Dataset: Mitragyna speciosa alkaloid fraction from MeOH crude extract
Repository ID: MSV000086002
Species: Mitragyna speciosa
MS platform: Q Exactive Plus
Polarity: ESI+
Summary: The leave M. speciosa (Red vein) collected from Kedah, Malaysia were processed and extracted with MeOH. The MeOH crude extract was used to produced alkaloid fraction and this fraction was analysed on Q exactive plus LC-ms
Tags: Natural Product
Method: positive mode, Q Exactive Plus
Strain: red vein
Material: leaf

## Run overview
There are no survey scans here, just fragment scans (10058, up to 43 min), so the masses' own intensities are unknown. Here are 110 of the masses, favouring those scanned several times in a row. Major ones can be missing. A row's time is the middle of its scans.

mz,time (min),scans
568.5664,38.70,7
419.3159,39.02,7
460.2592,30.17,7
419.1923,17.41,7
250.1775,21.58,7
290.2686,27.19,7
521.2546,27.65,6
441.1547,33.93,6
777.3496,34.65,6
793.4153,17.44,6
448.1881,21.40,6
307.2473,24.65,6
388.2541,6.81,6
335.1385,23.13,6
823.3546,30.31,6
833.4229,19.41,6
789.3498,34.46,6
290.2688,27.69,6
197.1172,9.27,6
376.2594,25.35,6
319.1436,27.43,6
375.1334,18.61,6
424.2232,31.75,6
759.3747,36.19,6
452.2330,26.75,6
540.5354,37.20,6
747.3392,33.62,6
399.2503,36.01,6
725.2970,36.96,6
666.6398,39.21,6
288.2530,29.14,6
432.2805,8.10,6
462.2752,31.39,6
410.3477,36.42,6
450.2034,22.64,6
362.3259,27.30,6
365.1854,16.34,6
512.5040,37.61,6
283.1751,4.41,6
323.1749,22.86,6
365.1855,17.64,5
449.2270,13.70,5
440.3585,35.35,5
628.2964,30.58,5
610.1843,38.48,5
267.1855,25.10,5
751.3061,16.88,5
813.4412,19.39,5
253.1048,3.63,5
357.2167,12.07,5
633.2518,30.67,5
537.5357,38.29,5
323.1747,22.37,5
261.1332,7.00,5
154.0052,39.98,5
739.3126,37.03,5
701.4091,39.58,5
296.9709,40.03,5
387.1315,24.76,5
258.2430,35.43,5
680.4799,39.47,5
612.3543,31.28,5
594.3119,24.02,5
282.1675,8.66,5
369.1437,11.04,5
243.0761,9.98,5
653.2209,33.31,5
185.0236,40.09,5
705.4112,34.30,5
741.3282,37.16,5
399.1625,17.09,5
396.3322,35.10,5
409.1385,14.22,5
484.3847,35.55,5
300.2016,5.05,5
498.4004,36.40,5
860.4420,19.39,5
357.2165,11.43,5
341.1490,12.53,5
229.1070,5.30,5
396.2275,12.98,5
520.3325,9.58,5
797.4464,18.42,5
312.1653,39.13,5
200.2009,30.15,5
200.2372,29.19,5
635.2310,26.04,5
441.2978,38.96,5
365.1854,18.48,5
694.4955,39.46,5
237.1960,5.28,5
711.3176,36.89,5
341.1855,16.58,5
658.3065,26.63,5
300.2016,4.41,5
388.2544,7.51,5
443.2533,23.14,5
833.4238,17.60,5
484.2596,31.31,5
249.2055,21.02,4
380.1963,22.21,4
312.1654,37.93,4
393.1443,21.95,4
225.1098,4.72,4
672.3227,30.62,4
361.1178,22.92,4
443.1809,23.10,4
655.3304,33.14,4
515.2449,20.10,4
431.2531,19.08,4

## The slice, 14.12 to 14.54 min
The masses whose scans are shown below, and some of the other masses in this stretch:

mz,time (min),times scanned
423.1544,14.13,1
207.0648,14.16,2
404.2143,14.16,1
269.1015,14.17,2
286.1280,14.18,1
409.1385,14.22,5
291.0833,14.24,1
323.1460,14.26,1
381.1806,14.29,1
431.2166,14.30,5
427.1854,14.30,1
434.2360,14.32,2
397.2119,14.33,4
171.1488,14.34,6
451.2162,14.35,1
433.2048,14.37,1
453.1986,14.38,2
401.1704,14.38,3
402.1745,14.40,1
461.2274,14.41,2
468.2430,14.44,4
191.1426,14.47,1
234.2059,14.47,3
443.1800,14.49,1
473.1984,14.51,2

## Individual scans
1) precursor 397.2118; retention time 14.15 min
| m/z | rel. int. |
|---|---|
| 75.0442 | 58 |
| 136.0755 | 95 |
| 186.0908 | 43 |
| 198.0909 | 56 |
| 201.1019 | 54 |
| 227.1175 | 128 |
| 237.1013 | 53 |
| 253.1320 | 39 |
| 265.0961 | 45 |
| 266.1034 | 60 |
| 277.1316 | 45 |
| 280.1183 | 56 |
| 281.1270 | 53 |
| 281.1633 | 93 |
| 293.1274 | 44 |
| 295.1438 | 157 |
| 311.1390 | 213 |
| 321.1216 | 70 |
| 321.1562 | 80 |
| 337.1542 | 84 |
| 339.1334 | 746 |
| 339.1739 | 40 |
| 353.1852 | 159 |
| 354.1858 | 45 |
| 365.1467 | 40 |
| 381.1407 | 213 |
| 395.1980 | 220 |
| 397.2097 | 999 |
Tentative composition C23H29N2O4+. Confidence 0.55.
Assigned peaks: m/z 75.0442 C3H7O2+; m/z 136.0755 C8H10NO+; m/z 186.0908 C12H12NO+; m/z 198.0909 C13H12NO+; m/z 201.1019 C12H13N2O+; m/z 227.1175 C14H15N2O+; m/z 237.1013 C15H13N2O+; m/z 265.0961 C16H13N2O2+; m/z 281.1270 C17H17N2O2+; m/z 281.1633 C15H23NO4+•; m/z 293.1274 C18H17N2O2+; m/z 295.1438 C18H19N2O2+; m/z 311.1390 C18H19N2O3+ (C5H10O lost); m/z 337.1542 C20H21N2O3+ (C3H8O lost); m/z 339.1334 C19H19N2O4+ (C4H10 lost); m/z 353.1852 C21H25N2O3+ (C2H4O lost); m/z 397.2097 precursor

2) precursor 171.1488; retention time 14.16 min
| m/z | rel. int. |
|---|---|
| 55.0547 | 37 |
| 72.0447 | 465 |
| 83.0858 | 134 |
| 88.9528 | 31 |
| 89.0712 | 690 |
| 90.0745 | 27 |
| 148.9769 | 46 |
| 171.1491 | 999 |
Ion C9H19N2O+, likely [M+H]+ of C9H18N2O; structure open. Confidence 0.89.
Assigned peaks: m/z 55.0547 C4H7+; m/z 72.0447 C3H6NO+ (C6H13N lost); m/z 83.0858 C6H11+ (C3H8N2O lost); m/z 89.0712 C3H9N2O+ (C6H10 lost); m/z 171.1491 precursor
Candidates for C9H18N2O [M+H]+, with the chance of each: 3-Cyclohexyl-1,1-dimethylurea, CN(C)C(=O)NC1CCCCC1 (0.14); not listed (0.86)

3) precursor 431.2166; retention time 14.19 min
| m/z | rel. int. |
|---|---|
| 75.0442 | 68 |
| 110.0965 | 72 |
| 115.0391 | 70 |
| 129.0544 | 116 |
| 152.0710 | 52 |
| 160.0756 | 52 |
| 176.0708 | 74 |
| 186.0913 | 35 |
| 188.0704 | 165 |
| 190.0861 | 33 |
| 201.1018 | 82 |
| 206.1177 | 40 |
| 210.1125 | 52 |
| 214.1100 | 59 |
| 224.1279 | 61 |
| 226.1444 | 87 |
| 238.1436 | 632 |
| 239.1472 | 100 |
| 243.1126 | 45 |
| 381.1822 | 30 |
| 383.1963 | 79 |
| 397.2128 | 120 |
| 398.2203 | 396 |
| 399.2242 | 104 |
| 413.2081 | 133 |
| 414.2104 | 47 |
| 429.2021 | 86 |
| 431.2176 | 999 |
Tentatively CCC1CN2CCC3(OO)C(=Nc4cccc(OC)c43)C2CC1C(=COC)C(=O)OC or a related isomer (C23H30N2O6, [M+H]+). Confidence 0.51.
Assigned peaks: m/z 75.0442 C3H7O2+; m/z 110.0965 C7H12N+; m/z 115.0391 C5H7O3+; m/z 129.0544 C6H9O3+; m/z 152.0710 C8H10NO2+; m/z 160.0756 C10H10NO+; m/z 176.0708 C10H10NO2+; m/z 186.0913 C12H12NO+; m/z 188.0704 C11H10NO2+; m/z 190.0861 C11H12NO2+; m/z 201.1018 C12H13N2O+; m/z 206.1177 C12H16NO2+; m/z 210.1125 C11H16NO3+; m/z 224.1279 C12H18NO3+; m/z 226.1444 C12H20NO3+; m/z 238.1436 C13H20NO3+; m/z 243.1126 C14H15N2O2+; m/z 381.1822 C22H25N2O4+; m/z 383.1963 C22H27N2O4+ (CH4O2 lost); m/z 413.2081 C23H29N2O5+ (H2O lost); m/z 431.2176 precursor
Candidates for C23H30N2O6 [M+H]+, with the chance of each: CCC1CN2CCC3(OO)C(=Nc4cccc(OC)c43)C2CC1C(=COC)C(=O)OC (0.17); not listed (0.83)

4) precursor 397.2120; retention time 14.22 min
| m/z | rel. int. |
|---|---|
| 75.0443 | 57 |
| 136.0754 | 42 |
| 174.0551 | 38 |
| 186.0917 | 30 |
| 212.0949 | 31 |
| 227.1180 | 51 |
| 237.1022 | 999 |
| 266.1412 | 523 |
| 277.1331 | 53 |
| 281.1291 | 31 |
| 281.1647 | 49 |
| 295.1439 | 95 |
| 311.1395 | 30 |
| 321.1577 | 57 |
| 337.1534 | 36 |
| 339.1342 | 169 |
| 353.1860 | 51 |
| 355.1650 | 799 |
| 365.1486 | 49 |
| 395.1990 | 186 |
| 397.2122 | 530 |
Ion C23H29N2O4+, likely [M+H]+ of C23H28N2O4; structure open. Confidence 0.79.
Assigned peaks: m/z 75.0443 C3H7O2+; m/z 136.0754 C8H10NO+; m/z 227.1180 C14H15N2O+; m/z 237.1022 C15H13N2O+; m/z 266.1412 C17H18N2O+•; m/z 277.1331 C18H17N2O+; m/z 281.1647 C18H21N2O+; m/z 295.1439 C18H19N2O2+; m/z 339.1342 C19H19N2O4+ (C4H10 lost); m/z 353.1860 C21H25N2O3+ (C2H4O lost); m/z 355.1650 C20H23N2O4+ (C3H6 lost); m/z 397.2122 precursor
Candidates for C23H28N2O4 [M+H]+, with the chance of each: CCC1CN2CCC3=c4c(OC)cccc4=NC3=C2CC1C(=COC)C(=O)OC (0.13); CCCOC(=O)c1ccc(OCC(O)Cn2c(CCC)nc3ccccc32)cc1 (0.03); CCC1CN2CCc3c([nH]c4cccc(OC)c34)C2=CC1C(=COC)C(=O)OC (0.03); not listed (0.81)

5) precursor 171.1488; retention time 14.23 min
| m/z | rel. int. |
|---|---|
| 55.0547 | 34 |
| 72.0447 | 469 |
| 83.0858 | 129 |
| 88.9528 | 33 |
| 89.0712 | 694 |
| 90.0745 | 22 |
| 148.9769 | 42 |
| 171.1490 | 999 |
Ion C9H19N2O+, likely [M+H]+ of C9H18N2O; structure open. Confidence 0.89.
Assigned peaks: m/z 55.0547 C4H7+; m/z 72.0447 C3H6NO+ (C6H13N lost); m/z 83.0858 C6H11+ (C3H8N2O lost); m/z 89.0712 C3H9N2O+ (C6H10 lost); m/z 171.1490 precursor
Candidates for C9H18N2O [M+H]+, with the chance of each: 3-Cyclohexyl-1,1-dimethylurea, CN(C)C(=O)NC1CCCCC1 (0.14); not listed (0.86)

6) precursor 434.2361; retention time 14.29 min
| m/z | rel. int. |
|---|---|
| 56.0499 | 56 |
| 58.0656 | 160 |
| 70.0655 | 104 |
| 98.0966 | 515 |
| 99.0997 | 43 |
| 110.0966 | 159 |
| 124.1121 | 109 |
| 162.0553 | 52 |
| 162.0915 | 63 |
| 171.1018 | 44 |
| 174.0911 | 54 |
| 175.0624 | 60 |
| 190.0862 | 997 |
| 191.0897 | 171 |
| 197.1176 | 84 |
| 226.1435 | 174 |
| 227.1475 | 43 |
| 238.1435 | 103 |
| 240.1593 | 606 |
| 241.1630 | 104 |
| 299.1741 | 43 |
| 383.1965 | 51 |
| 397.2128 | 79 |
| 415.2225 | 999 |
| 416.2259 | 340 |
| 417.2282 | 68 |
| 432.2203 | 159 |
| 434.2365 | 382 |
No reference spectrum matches. Formula candidates: C20H36NO9+, score 0.40. Low-mass fragments fit 124.1121 C8H14N+, 110.0966 C7H12N+, 98.0966 C6H12N+, 70.0655 C4H8N+, 58.0656 C3H8N+, 56.0499 C3H6N+.

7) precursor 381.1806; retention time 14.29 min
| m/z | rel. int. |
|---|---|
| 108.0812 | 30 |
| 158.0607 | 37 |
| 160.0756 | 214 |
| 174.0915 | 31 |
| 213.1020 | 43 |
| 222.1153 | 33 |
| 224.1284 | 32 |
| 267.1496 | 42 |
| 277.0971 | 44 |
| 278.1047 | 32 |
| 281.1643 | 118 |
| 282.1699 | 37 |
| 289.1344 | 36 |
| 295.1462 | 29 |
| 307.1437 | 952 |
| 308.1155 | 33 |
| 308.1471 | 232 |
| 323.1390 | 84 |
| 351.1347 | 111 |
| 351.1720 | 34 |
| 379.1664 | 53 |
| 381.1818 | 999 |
Composition C22H25N2O4+; not identified further. Possibly formed in the source. Confidence 0.96.
Assigned peaks: m/z 160.0756 C10H10NO+; m/z 213.1020 C13H13N2O+; m/z 267.1496 C17H19N2O+; m/z 277.0971 C17H13N2O2+; m/z 281.1643 C18H21N2O+; m/z 307.1437 C19H19N2O2+ (C3H6O2 lost); m/z 323.1390 C19H19N2O3+ (C3H6O lost); m/z 351.1347 C20H19N2O4+ (C2H6 lost); m/z 381.1818 precursor

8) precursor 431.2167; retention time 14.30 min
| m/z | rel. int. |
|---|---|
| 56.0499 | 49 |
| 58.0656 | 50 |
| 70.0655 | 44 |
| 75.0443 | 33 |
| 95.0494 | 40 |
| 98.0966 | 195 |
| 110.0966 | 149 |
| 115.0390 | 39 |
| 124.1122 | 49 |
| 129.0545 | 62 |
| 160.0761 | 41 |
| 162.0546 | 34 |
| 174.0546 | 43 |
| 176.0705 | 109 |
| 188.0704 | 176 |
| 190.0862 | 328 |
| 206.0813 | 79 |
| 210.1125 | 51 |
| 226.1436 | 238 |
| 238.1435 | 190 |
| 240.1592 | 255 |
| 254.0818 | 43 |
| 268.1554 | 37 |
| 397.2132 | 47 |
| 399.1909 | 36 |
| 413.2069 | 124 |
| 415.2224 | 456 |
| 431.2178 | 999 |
Ion C23H31N2O6+, likely [M+H]+ of C23H30N2O6; structure open. Confidence 0.96.
Assigned peaks: m/z 56.0499 C3H6N+; m/z 58.0656 C3H8N+; m/z 70.0655 C4H8N+; m/z 75.0443 C3H7O2+; m/z 95.0494 C6H7O+; m/z 98.0966 C6H12N+; m/z 110.0966 C7H12N+; m/z 115.0390 C5H7O3+; m/z 124.1122 C8H14N+; m/z 129.0545 C6H9O3+; m/z 160.0761 C10H10NO+; m/z 162.0546 C9H8NO2+; m/z 174.0546 C10H8NO2+; m/z 176.0705 C10H10NO2+; m/z 188.0704 C11H10NO2+; m/z 190.0862 C11H12NO2+; m/z 206.0813 C11H12NO3+; m/z 210.1125 C11H16NO3+; m/z 226.1436 C12H20NO3+; m/z 238.1435 C13H20NO3+; m/z 240.1592 C13H22NO3+; m/z 254.0818 C15H12NO3+; m/z 268.1554 C14H22NO4+; m/z 399.1909 C22H27N2O5+ (CH4O lost); m/z 413.2069 C23H29N2O5+ (H2O lost); m/z 431.2178 precursor
Candidates for C23H30N2O6 [M+H]+, with the chance of each: CCC1CN2CCC3(OO)C(=Nc4cccc(OC)c43)C2CC1C(=COC)C(=O)OC (0.11); not listed (0.89)

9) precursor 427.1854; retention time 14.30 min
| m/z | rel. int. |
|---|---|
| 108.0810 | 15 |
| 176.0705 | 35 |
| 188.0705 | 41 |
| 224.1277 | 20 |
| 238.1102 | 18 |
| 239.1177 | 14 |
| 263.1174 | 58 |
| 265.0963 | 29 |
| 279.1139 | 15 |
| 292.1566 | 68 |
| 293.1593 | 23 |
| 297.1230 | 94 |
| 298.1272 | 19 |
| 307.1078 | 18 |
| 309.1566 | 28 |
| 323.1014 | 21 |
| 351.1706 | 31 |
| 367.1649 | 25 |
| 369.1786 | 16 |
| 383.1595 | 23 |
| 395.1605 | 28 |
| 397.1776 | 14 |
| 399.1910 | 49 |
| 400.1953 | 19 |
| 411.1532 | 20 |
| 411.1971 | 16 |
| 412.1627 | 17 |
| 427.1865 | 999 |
Ion C23H27N2O6+, likely [M+H]+ of C23H26N2O6; structure open. Confidence 0.85.
Assigned peaks: m/z 108.0810 C7H10N+; m/z 176.0705 C10H10NO2+; m/z 188.0705 C11H10NO2+; m/z 224.1277 C12H18NO3+; m/z 238.1102 C15H14N2O+•; m/z 239.1177 C15H15N2O+; m/z 263.1174 C17H15N2O+; m/z 265.0963 C16H13N2O2+; m/z 279.1139 C17H15N2O2+; m/z 292.1566 C19H20N2O+•; m/z 297.1230 C17H17N2O3+; m/z 307.1078 C18H15N2O3+; m/z 309.1566 C16H23NO5+•; m/z 323.1014 C18H15N2O4+; m/z 351.1706 C21H23N2O3+ (C2H4O3 lost); m/z 367.1649 C21H23N2O4+ (C2H4O2 lost); m/z 383.1595 C21H23N2O5+ (C2H4O lost); m/z 395.1605 C22H23N2O5+ (CH4O lost); m/z 397.1776 C22H25N2O5+ (CH2O lost); m/z 399.1910 C22H27N2O5+ (CO lost); m/z 411.1532 C22H23N2O6+ (CH4 lost); m/z 412.1627 C22H24N2O6+•; m/z 427.1865 precursor

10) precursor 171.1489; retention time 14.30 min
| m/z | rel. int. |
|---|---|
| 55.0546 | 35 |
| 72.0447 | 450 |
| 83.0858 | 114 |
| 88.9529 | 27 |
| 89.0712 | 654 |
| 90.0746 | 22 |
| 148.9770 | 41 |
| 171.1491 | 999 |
Ion C9H19N2O+, likely [M+H]+ of C9H18N2O; structure open. Confidence 0.90.
Assigned peaks: m/z 55.0546 C4H7+; m/z 72.0447 C3H6NO+ (C6H13N lost); m/z 83.0858 C6H11+ (C3H8N2O lost); m/z 89.0712 C3H9N2O+ (C6H10 lost); m/z 171.1491 precursor
Candidates for C9H18N2O [M+H]+, with the chance of each: 3-Cyclohexyl-1,1-dimethylurea, CN(C)C(=O)NC1CCCCC1 (0.14); not listed (0.86)

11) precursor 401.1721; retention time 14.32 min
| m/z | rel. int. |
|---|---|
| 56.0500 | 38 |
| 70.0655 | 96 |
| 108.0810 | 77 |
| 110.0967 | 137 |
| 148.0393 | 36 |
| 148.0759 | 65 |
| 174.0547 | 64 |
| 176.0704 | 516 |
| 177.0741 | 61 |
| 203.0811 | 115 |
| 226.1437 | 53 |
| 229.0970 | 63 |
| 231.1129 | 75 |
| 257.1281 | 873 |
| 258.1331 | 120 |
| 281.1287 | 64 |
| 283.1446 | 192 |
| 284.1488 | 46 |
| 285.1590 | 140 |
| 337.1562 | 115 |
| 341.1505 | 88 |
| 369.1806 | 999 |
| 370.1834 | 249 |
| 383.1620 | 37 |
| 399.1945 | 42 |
Ion C21H25N2O6+, likely [M+H]+ of C21H24N2O6; structure open. Confidence 0.97.
Assigned peaks: m/z 70.0655 C4H8N+; m/z 108.0810 C7H10N+; m/z 110.0967 C7H12N+; m/z 148.0759 C9H10NO+; m/z 174.0547 C10H8NO2+; m/z 176.0704 C10H10NO2+; m/z 203.0811 C11H11N2O2+; m/z 226.1437 C12H20NO3+; m/z 229.0970 C13H13N2O2+; m/z 231.1129 C13H15N2O2+; m/z 257.1281 C15H17N2O2+; m/z 281.1287 C17H17N2O2+; m/z 283.1446 C17H19N2O2+; m/z 285.1590 C17H21N2O2+; m/z 337.1562 C20H21N2O3+ (CH2O2 + H2O lost); m/z 341.1505 C19H21N2O4+ (C2H4O2 lost)

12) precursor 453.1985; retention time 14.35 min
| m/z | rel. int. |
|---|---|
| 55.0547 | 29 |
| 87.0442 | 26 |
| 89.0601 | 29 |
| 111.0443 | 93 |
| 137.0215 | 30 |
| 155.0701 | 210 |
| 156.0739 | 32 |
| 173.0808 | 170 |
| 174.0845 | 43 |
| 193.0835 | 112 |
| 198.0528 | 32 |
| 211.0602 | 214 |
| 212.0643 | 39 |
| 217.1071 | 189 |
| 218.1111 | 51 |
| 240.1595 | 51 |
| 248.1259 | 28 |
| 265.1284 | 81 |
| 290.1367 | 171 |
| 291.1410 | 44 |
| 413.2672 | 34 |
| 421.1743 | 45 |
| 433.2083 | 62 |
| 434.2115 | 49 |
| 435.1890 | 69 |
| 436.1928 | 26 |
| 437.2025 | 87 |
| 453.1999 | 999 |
Ion C23H30N2NaO6+, likely [M+Na]+ of C23H30N2O6; structure open. Another ion of the same compound would help confirm this. Confidence 0.88.
Assigned peaks: m/z 55.0547 C4H7+; m/z 87.0442 C4H7O2+; m/z 111.0443 C6H7O2+; m/z 137.0215 C5H6NaO3+; m/z 155.0701 C8H11O3+; m/z 173.0808 C8H13O4+; m/z 193.0835 C9H14NaO3+; m/z 198.0528 C10H9NNaO2+; m/z 211.0602 C10H11O5+; m/z 217.1071 C10H17O5+; m/z 240.1595 C13H22NO3+; m/z 248.1259 C12H19NNaO3+; m/z 290.1367 C14H21NNaO4+; m/z 421.1743 C22H26N2NaO5+ (CH4O lost); m/z 435.1890 C23H28N2NaO5+ (H2O lost); m/z 453.1999 precursor

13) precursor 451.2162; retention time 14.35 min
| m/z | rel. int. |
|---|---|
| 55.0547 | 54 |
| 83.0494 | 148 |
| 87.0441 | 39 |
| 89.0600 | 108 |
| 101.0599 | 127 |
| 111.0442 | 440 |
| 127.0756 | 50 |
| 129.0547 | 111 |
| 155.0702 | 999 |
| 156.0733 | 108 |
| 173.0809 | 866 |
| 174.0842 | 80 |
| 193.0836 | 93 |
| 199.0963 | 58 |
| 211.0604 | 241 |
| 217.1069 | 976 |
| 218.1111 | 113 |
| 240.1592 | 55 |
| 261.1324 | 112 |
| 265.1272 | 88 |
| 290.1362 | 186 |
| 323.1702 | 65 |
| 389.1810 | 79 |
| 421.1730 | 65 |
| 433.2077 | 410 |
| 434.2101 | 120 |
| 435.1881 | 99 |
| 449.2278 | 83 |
Ion C20H35O11+, likely [M+H]+ of C20H34O11; structure open. Confidence 0.97.
Assigned peaks: m/z 55.0547 C4H7+; m/z 83.0494 C5H7O+; m/z 89.0600 C4H9O2+; m/z 101.0599 C5H9O2+; m/z 111.0442 C6H7O2+; m/z 127.0756 C7H11O2+; m/z 129.0547 C6H9O3+; m/z 155.0702 C8H11O3+; m/z 173.0809 C8H13O4+; m/z 199.0963 C10H15O4+; m/z 211.0604 C10H11O5+; m/z 217.1069 C10H17O5+; m/z 261.1324 C12H21O6+; m/z 265.1272 C11H21O7+; m/z 323.1702 C14H27O8+; m/z 389.1810 C18H29O9+ (C2H6O2 lost); m/z 421.1730 C18H29O11+ (C2H6 lost); m/z 433.2077 C20H33O10+ (H2O lost); m/z 435.1881 C19H31O11+ (CH4 lost)
Candidates for C20H34O11 [M+H]+, with the chance of each: O=C(O)CCCCC(=O)OCCOCCOC(=O)CCCCC(=O)OCCOCCO (in silico) (0.08); O=C(CCCCC(=O)OCCOCCOC(=O)CCCCC(=O)OCCO)OCCO (in silico) (0.06); not listed (0.86)

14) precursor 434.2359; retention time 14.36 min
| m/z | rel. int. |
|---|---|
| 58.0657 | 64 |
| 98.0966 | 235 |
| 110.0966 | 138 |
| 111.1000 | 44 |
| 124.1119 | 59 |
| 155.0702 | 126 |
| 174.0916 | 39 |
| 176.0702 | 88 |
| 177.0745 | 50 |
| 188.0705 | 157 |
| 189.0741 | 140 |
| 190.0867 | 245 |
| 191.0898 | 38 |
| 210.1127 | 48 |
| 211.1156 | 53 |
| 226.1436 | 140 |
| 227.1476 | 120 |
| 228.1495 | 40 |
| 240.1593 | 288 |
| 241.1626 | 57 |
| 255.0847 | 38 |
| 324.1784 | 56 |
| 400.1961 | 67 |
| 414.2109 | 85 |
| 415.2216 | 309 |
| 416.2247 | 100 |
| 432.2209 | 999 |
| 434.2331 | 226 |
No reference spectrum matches. No formula scored well. Low-mass fragments fit 124.1119 C8H14N+, 110.0966 C7H12N+, 98.0966 C6H12N+, 58.0657 C3H8N+.

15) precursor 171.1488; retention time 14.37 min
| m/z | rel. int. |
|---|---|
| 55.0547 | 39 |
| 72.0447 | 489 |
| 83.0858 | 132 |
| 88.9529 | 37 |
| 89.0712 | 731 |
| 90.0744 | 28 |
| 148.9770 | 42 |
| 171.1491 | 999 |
Ion C9H19N2O+, likely [M+H]+ of C9H18N2O; structure open. Confidence 0.89.
Assigned peaks: m/z 55.0547 C4H7+; m/z 72.0447 C3H6NO+ (C6H13N lost); m/z 83.0858 C6H11+ (C3H8N2O lost); m/z 89.0712 C3H9N2O+ (C6H10 lost); m/z 171.1491 precursor
Candidates for C9H18N2O [M+H]+, with the chance of each: 3-Cyclohexyl-1,1-dimethylurea, CN(C)C(=O)NC1CCCCC1 (0.14); not listed (0.86)

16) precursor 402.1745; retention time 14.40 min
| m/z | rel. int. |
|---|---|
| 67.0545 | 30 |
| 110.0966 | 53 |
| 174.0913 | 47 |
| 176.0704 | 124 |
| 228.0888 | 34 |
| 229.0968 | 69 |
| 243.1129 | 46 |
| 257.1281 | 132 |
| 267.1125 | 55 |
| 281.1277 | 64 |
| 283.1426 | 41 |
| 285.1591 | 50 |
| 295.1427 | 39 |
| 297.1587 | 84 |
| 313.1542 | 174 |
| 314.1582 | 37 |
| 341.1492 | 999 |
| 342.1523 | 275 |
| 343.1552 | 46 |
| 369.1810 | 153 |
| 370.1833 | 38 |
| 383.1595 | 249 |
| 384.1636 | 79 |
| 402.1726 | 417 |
Tentative composition C21H25N2O6+. What was isolated is the M+1 isotope of that ion. Confidence 0.72.

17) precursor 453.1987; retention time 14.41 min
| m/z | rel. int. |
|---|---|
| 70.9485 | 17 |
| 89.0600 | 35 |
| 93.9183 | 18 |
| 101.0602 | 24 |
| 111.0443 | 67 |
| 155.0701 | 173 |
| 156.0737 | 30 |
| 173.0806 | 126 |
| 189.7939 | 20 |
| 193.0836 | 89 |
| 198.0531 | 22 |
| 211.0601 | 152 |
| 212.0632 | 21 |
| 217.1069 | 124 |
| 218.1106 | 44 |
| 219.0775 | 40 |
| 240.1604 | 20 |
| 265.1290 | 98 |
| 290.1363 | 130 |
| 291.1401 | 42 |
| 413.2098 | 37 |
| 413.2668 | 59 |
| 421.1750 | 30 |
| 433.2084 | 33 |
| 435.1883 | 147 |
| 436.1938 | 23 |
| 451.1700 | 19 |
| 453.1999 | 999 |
Ion C23H30N2NaO6+, likely [M+Na]+ of C23H30N2O6; structure open. Another ion of the same compound would help confirm this. Confidence 0.89.
Assigned peaks: m/z 101.0602 C5H9O2+; m/z 111.0443 C6H7O2+; m/z 155.0701 C8H11O3+; m/z 173.0806 C8H13O4+; m/z 193.0836 C9H14NaO3+; m/z 198.0531 C10H9NNaO2+; m/z 211.0601 C10H11O5+; m/z 217.1069 C10H17O5+; m/z 240.1604 C13H22NO3+; m/z 290.1363 C14H21NNaO4+; m/z 413.2098 C23H29N2O5+ (HNaO lost); m/z 421.1750 C22H26N2NaO5+ (CH4O lost); m/z 435.1883 C23H28N2NaO5+ (H2O lost); m/z 453.1999 precursor

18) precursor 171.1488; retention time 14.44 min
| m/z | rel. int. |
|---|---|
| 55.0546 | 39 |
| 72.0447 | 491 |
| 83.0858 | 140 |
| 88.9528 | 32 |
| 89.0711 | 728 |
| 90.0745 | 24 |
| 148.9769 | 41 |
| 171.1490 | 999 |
Ion C9H19N2O+, likely [M+H]+ of C9H18N2O; structure open. Confidence 0.89.
Assigned peaks: m/z 55.0546 C4H7+; m/z 72.0447 C3H6NO+ (C6H13N lost); m/z 83.0858 C6H11+ (C3H8N2O lost); m/z 89.0711 C3H9N2O+ (C6H10 lost); m/z 171.1490 precursor
Candidates for C9H18N2O [M+H]+, with the chance of each: 3-Cyclohexyl-1,1-dimethylurea, CN(C)C(=O)NC1CCCCC1 (0.14); not listed (0.86)

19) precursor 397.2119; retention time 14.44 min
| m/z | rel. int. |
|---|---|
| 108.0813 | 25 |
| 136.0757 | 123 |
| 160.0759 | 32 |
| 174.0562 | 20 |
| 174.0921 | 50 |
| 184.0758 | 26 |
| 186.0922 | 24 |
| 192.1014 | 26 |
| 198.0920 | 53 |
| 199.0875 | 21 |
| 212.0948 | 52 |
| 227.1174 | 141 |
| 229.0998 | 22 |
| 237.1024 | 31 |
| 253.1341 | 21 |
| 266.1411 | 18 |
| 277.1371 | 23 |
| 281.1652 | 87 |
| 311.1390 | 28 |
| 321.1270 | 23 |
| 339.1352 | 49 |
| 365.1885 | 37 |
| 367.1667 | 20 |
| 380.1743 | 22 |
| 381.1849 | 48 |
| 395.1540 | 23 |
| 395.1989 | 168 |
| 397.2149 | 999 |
Ion C23H29N2O4+, likely [M+H]+ of C23H28N2O4; structure open. Confidence 0.82.
Assigned peaks: m/z 108.0813 C7H10N+; m/z 136.0757 C8H10NO+; m/z 160.0759 C10H10NO+; m/z 174.0921 C11H12NO+; m/z 184.0758 C12H10NO+; m/z 186.0922 C12H12NO+; m/z 192.1014 C11H14NO2+; m/z 198.0920 C13H12NO+; m/z 199.0875 C12H11N2O+; m/z 212.0948 C13H12N2O+•; m/z 227.1174 C14H15N2O+; m/z 237.1024 C15H13N2O+; m/z 253.1341 C16H17N2O+; m/z 266.1411 C17H18N2O+•; m/z 281.1652 C18H21N2O+; m/z 311.1390 C18H19N2O3+ (C5H10O lost); m/z 339.1352 C19H19N2O4+ (C4H10 lost); m/z 367.1667 C21H23N2O4+ (C2H6 lost); m/z 397.2149 precursor

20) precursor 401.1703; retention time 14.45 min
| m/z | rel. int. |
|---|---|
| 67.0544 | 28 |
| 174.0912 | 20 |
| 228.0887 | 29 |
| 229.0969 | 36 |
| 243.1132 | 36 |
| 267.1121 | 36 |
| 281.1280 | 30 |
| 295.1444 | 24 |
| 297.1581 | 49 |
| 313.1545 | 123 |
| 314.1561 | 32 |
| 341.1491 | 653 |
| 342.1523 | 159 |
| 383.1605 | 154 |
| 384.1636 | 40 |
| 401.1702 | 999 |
Ion C21H25N2O6+, likely [M+H]+ of C21H24N2O6; structure open. Confidence 0.86.
Assigned peaks: m/z 67.0544 C5H7+; m/z 229.0969 C13H13N2O2+; m/z 243.1132 C14H15N2O2+; m/z 267.1121 C16H15N2O2+; m/z 281.1280 C17H17N2O2+; m/z 297.1581 C18H21N2O2+; m/z 313.1545 C18H21N2O3+ (C3H4O3 lost); m/z 341.1491 C19H21N2O4+ (C2H4O2 lost); m/z 383.1605 C21H23N2O5+ (H2O lost); m/z 401.1702 precursor

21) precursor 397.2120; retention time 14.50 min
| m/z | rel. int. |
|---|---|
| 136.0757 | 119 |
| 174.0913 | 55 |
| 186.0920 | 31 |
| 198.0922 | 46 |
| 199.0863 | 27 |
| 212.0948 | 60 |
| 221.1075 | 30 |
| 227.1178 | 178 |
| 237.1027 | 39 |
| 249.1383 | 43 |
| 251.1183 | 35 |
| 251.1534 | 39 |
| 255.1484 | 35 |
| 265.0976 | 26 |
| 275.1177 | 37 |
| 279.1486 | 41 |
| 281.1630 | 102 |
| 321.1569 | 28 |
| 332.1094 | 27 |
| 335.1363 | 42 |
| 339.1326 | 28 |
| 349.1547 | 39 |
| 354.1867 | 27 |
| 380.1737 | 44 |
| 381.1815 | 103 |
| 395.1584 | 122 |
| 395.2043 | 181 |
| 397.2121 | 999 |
Tentative composition C23H29N2O4+. Confidence 0.54.
Assigned peaks: m/z 136.0757 C8H10NO+; m/z 174.0913 C11H12NO+; m/z 186.0920 C12H12NO+; m/z 198.0922 C13H12NO+; m/z 199.0863 C12H11N2O+; m/z 212.0948 C13H12N2O+•; m/z 221.1075 C15H13N2+; m/z 227.1178 C14H15N2O+; m/z 237.1027 C15H13N2O+; m/z 249.1383 C17H17N2+; m/z 251.1183 C16H15N2O+; m/z 251.1534 C17H19N2+; m/z 255.1484 C16H19N2O+; m/z 265.0976 C16H13N2O2+; m/z 279.1486 C18H19N2O+; m/z 281.1630 C15H23NO4+•; m/z 339.1326 C19H19N2O4+ (C4H10 lost); m/z 349.1547 C21H21N2O3+; m/z 381.1815 C22H25N2O4+ (CH4 lost); m/z 397.2121 precursor

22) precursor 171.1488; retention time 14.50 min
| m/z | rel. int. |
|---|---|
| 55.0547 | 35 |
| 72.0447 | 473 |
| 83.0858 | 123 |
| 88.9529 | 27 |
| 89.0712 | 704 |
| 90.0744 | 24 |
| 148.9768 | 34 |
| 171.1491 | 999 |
Ion C9H19N2O+, likely [M+H]+ of C9H18N2O; structure open. Confidence 0.89.
Assigned peaks: m/z 55.0547 C4H7+; m/z 72.0447 C3H6NO+ (C6H13N lost); m/z 83.0858 C6H11+ (C3H8N2O lost); m/z 89.0712 C3H9N2O+ (C6H10 lost); m/z 171.1491 precursor
Candidates for C9H18N2O [M+H]+, with the chance of each: 3-Cyclohexyl-1,1-dimethylurea, CN(C)C(=O)NC1CCCCC1 (0.14); not listed (0.86)

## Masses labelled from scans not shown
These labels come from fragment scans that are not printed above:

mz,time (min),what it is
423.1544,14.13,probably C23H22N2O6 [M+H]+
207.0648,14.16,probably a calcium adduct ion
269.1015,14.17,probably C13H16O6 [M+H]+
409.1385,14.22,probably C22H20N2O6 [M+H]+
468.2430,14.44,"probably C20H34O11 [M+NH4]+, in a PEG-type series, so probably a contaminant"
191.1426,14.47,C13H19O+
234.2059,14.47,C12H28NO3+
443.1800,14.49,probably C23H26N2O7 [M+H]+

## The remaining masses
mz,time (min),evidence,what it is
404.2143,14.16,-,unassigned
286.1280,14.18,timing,probably [M+NH4]+ of the molecule that gives 269.1015 (C13H16O6)
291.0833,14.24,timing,probably [M+Na]+ of the molecule that gives 269.1015 (C13H16O6)
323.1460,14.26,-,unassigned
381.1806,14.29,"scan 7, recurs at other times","C22H25N2O4+ (perhaps background, or a peak's tail)"
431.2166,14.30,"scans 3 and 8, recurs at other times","tentatively CCC1CN2CCC3(OO)C(=Nc4cccc(OC)c43)C2CC1C(=COC)C(=O)OC or an isomer, C23H30N2O6 [M+H]+ (perhaps background, or a peak's tail)"
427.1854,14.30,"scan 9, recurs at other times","probably C23H26N2O6 [M+H]+ (perhaps background, or a peak's tail)"
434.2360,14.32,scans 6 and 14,unassigned
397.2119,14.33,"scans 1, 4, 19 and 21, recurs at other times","probably C23H28N2O4 [M+H]+ (perhaps background, or a peak's tail)"
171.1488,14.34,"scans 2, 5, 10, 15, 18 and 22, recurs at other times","probably C9H18N2O [M+H]+ (perhaps background, or a peak's tail)"
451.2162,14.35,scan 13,probably C20H34O11 [M+H]+
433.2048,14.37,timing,probably [M+H-H2O]+ of the molecule that gives 451.2162 (C20H34O11)
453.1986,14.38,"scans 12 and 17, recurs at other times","probably C23H30N2O6 [M+Na]+ (perhaps background, or a peak's tail)"
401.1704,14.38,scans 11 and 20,probably C21H24N2O6 [M+H]+
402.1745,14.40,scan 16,perhaps an isotope peak of C21H25N2O6+
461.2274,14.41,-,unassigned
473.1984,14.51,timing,"probably [M+Na]+ of the molecule that gives 468.2430 (C20H34O11), in a PEG-type series, so probably a contaminant"

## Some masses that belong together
- At 14.17 min, 3 masses probably come from one molecule, C13H16O6: 269.1015 [M+H]+, 291.0833 [M+Na]+ and 286.1280 [M+NH4]+.
- At 14.35 min, 2 masses probably come from one molecule, C20H34O11: 451.2162 [M+H]+ and 433.2048 [M+H-H2O]+.
- At 14.44 min, 2 masses probably come from one molecule, C20H34O11, in a PEG-type series, so probably a contaminant: 468.2430 [M+NH4]+ and 473.1984 [M+Na]+.